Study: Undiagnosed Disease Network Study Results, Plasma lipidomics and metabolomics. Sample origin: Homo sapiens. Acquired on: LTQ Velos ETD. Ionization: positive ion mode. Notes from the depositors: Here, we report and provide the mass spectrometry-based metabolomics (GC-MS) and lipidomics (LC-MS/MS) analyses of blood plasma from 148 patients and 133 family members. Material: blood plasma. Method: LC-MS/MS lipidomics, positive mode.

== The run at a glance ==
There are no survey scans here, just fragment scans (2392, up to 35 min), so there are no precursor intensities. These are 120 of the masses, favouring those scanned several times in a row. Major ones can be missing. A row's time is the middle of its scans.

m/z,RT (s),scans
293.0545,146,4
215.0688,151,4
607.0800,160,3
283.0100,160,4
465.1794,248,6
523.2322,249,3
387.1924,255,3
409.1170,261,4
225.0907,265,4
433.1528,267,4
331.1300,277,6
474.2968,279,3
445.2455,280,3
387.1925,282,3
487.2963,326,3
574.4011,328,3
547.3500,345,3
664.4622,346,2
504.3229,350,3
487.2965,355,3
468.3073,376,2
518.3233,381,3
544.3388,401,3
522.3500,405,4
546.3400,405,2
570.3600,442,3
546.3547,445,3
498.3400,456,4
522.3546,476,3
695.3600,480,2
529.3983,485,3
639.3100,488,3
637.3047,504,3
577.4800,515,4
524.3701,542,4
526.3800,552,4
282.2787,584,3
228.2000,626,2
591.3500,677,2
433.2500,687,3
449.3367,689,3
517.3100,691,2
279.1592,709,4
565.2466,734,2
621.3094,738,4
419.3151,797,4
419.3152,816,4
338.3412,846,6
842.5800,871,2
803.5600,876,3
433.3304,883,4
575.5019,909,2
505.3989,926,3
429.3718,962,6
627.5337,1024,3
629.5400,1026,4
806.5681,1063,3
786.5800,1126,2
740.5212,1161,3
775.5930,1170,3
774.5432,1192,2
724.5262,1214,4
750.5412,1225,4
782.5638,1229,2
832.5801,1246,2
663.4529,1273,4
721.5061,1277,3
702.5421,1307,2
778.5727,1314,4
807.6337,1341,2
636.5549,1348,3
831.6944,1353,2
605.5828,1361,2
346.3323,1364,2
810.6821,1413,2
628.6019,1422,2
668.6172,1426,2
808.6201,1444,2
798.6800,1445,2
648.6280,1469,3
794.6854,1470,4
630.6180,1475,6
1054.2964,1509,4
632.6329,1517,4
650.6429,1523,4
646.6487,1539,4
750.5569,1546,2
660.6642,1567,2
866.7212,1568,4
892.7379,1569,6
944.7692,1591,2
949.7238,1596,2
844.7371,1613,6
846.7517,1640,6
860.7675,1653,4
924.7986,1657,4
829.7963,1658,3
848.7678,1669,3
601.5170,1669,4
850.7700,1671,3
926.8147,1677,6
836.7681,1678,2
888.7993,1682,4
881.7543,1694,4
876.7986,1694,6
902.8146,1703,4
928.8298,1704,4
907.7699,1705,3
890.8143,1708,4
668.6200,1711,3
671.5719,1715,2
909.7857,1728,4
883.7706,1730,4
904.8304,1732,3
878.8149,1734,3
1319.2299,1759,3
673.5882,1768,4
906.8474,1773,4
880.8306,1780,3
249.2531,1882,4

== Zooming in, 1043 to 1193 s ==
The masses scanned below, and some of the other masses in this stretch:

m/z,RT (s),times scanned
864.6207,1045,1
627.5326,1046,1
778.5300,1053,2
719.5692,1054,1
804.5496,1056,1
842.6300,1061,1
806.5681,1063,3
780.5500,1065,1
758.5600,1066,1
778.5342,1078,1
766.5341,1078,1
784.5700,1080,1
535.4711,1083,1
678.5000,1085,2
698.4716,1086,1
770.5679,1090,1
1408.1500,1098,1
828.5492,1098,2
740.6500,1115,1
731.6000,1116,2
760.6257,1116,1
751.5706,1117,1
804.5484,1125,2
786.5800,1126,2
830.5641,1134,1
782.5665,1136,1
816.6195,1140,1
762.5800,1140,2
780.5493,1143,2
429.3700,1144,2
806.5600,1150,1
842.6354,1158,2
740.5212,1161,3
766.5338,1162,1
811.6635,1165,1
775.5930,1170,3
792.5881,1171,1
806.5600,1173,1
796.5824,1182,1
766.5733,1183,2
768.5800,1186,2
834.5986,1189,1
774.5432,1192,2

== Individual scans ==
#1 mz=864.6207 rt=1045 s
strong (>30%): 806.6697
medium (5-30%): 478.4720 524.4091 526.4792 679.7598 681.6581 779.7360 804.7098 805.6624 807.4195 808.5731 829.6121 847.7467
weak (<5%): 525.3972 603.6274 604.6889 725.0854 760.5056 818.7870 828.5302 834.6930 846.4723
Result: Ion formula probably C46H90NO11S+. This scan alone may not settle the call. Much of the strong signal is not assigned to this ion.

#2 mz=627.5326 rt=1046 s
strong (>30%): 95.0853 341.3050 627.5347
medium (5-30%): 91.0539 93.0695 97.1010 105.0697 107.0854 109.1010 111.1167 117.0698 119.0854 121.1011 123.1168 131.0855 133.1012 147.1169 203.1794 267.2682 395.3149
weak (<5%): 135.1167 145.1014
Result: Ion formula probably C41H71O4+.
Peak formulas, by exact mass:
91.0539 C7H7+
93.0695 C7H9+
95.0853 C7H11+
97.1010 C7H13+
105.0697 C8H9+
107.0854 C8H11+
109.1010 C8H13+
111.1167 C8H15+
117.0698 C9H9+
119.0854 C9H11+
121.1011 C9H13+
123.1168 C9H15+
131.0855 C10H11+
133.1012 C10H13+
135.1167 C10H15+
145.1014 C11H13+
147.1169 C11H15+
203.1794 C15H23+
267.2682 C18H35O+
341.3050 C21H41O3+
395.3149 C24H43O4+
627.5347 C41H71O4+ (precursor)

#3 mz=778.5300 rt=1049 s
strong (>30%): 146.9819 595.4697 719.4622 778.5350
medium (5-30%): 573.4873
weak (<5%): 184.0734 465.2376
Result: Ion formula probably C42H78NNaO8P+. (p = 0.51). Class: Glycerophospholipids.
Peak formulas, by exact mass:
146.9819 C2H5NaO4P+
719.4622 C39H69NaO8P+
778.5350 C42H78NNaO8P+ (precursor)

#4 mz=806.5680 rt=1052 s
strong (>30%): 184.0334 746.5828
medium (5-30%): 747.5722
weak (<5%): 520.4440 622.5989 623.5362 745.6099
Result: Ion formula probably C46H81NO8P+. This scan alone may not settle the call.

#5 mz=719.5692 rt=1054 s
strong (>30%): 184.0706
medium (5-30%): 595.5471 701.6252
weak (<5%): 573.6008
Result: Ion formula probably C39H80N2O7P+. This scan alone may not settle the call.

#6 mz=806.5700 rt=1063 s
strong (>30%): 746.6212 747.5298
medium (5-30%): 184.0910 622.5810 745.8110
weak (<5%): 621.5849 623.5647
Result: Ion formula probably C46H81NO8P+. This scan alone may not settle the call. Much of the strong signal is not assigned to this ion.

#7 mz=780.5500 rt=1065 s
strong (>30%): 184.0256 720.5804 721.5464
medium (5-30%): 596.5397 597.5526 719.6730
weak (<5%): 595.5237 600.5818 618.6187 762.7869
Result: Ion formula probably C44H79NO8P+. This scan alone may not settle the call.

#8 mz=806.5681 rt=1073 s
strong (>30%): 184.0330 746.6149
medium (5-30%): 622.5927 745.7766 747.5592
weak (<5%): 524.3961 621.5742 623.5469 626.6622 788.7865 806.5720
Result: Ion formula probably C46H81NO8P+. This scan alone may not settle the call.

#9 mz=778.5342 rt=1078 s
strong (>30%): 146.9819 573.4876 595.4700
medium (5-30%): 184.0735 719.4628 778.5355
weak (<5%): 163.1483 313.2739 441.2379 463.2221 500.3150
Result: Ion formula probably C42H78NNaO8P+. (p = 0.51). Class: Glycerophospholipids.
Peak formulas, by exact mass:
146.9819 C2H5NaO4P+
463.2221 C23H37NaO6P+
573.4876 C37H65O4+
719.4628 C39H69NaO8P+
778.5355 C42H78NNaO8P+ (precursor)

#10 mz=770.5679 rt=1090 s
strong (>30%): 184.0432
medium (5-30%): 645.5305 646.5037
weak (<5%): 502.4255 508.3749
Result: Ion formula probably C43H81NO8P+. (p = 0.73) Class: Glycerophospholipids.

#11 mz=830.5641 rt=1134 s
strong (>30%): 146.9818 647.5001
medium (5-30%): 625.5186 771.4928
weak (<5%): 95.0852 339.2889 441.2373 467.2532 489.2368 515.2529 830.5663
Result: Likely formula C46H82NO8P ([M+Na]+, ion C46H82NNaO8P+). (p = 0.78). Class: Glycerophospholipids.
Peak formulas, by exact mass:
146.9818 C2H5NaO4P+
771.4928 C43H73NaO8P+
830.5663 C46H82NNaO8P+ (precursor)

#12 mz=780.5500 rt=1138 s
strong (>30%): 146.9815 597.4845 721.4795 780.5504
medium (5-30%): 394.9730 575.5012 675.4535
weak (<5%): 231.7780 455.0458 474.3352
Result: Likely formula C42H80NO8P ([M+Na]+, ion C42H80NNaO8P+). (p = 0.82). Class: Glycerophospholipids.
Peak formulas, by exact mass:
146.9815 C2H5NaO4P+
474.3352 C25H49NO5P+
721.4795 C39H71NaO8P+
780.5504 C42H80NNaO8P+ (precursor)

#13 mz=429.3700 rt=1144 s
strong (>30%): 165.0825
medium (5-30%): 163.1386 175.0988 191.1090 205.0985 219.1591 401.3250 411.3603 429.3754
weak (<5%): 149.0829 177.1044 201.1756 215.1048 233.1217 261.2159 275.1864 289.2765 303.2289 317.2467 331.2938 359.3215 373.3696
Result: Ion formula C29H49O2+; adduct and structure open. This scan alone may not settle the call. Much of the strong signal is not assigned to this ion.

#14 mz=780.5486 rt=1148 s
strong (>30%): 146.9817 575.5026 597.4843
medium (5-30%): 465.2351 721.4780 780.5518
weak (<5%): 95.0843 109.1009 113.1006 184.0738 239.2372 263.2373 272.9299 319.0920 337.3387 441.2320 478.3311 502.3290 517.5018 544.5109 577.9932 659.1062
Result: Likely formula C42H80NO8P ([M+Na]+, ion C42H80NNaO8P+). (p = 0.83).
Peak formulas, by exact mass:
146.9817 C2H5NaO4P+
465.2351 C23H39NaO6P+
721.4780 C39H71NaO8P+
780.5518 C42H80NNaO8P+ (precursor)

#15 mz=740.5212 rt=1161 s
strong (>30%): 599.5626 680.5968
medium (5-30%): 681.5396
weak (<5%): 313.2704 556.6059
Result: Likely formula C41H74NO8P ([M+H]+, ion C41H75NO8P+). (p = 0.93) Class: Glycerophospholipids. This scan alone may not settle the call.

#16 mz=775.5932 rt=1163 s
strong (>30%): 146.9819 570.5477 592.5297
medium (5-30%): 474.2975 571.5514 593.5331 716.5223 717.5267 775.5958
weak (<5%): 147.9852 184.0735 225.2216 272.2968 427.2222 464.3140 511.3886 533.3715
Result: Ion formula probably C42H84N2O8P+. This scan alone may not settle the call. (p = 0.78).
Peak formulas, by exact mass:
184.0735 C5H15NO4P+
474.2975 C24H45NO6P+
592.5297 C37H70NO4+
716.5223 C39H75NO8P+
775.5958 C42H84N2O8P+ (precursor)

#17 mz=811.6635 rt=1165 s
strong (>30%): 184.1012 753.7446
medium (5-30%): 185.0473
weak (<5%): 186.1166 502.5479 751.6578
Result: Ion formula probably C47H92N2O6P+. This scan alone may not settle the call. Much of the strong signal is not assigned to this ion.

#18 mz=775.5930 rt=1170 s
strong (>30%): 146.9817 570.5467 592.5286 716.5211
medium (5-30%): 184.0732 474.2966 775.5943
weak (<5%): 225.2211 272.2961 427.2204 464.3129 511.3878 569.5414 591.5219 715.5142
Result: Ion formula probably C42H84N2O8P+. This scan alone may not settle the call. (p = 0.78).
Peak formulas, by exact mass:
184.0732 C5H15NO4P+
474.2966 C24H45NO6P+
570.5467 C35H72NO4+
592.5286 C37H70NO4+
716.5211 C39H75NO8P+
775.5943 C42H84N2O8P+ (precursor)

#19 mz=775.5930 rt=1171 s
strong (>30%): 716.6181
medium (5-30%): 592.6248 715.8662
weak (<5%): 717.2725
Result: Ion formula probably C42H84N2O8P+. This scan alone may not settle the call.

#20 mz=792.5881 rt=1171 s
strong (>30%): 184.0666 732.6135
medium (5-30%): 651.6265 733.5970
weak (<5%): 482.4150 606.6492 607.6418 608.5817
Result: Ion formula probably C46H83NO7P+.

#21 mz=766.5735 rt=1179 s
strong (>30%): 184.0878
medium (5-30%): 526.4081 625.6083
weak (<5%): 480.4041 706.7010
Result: Ion formula probably C44H81NO7P+. (p = 0.87) Class: Glycerophospholipids.

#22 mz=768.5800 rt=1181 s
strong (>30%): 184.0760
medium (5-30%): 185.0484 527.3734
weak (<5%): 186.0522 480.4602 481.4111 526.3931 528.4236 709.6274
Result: Ion formula probably C44H81NO7P+. The selected precursor is its M+2 isotope peak. (p = 0.52)

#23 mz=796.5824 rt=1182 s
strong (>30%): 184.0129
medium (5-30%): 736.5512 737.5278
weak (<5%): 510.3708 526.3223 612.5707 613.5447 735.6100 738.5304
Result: Ion formula probably C45H83NO8P+. This scan alone may not settle the call. (p = 0.83)

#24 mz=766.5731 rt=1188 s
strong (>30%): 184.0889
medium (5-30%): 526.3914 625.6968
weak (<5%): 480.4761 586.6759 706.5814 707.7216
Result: Ion formula probably C44H81NO7P+. (p = 0.62)

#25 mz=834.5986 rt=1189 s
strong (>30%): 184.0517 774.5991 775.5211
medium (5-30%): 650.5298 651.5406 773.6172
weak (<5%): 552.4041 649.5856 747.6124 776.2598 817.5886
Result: Ion formula probably C48H85NO8P+. This scan alone may not settle the call.

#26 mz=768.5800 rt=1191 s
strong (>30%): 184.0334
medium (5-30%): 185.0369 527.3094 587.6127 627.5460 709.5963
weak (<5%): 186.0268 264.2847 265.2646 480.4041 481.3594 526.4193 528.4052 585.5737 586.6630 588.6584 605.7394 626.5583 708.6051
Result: Ion formula probably C44H81NO7P+. The selected precursor is its M+2 isotope peak.

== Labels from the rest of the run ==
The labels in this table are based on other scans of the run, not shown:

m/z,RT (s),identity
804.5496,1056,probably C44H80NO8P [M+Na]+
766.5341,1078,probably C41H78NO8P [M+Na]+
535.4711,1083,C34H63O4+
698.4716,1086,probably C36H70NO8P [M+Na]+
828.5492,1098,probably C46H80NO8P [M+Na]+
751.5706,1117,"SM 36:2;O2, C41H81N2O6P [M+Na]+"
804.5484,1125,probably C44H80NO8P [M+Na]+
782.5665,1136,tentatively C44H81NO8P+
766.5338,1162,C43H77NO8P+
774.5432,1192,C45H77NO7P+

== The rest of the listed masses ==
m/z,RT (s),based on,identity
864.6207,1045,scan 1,tentatively C46H90NO11S+ (the spectrum may be mixed)
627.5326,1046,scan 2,tentatively C41H71O4+
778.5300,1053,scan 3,tentatively C42H78NNaO8P+
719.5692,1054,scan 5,tentatively C39H80N2O7P+
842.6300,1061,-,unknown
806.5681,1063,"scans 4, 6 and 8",tentatively C46H81NO8P+
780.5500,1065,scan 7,tentatively C44H79NO8P+
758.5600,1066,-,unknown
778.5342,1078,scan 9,tentatively C42H78NNaO8P+
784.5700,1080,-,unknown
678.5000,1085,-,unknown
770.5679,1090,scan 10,tentatively C43H81NO8P+
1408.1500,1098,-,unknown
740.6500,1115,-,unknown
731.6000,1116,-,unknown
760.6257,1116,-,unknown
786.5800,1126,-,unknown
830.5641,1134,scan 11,probably C46H82NO8P [M+Na]+
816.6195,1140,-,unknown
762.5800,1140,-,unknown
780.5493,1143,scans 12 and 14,probably C42H80NO8P [M+Na]+
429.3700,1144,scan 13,probably C29H49O2+ (the spectrum may be mixed)
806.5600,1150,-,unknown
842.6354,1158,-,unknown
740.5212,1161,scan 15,probably C41H74NO8P [M+H]+
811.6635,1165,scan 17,tentatively C47H92N2O6P+ (the spectrum may be mixed)
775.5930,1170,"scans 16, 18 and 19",tentatively C42H84N2O8P+
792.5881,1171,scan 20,tentatively C46H83NO7P+
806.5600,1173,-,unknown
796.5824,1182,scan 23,tentatively C45H83NO8P+
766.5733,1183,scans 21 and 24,tentatively C44H81NO7P+
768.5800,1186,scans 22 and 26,perhaps an isotope peak of C44H81NO7P+
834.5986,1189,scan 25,tentatively C48H85NO8P+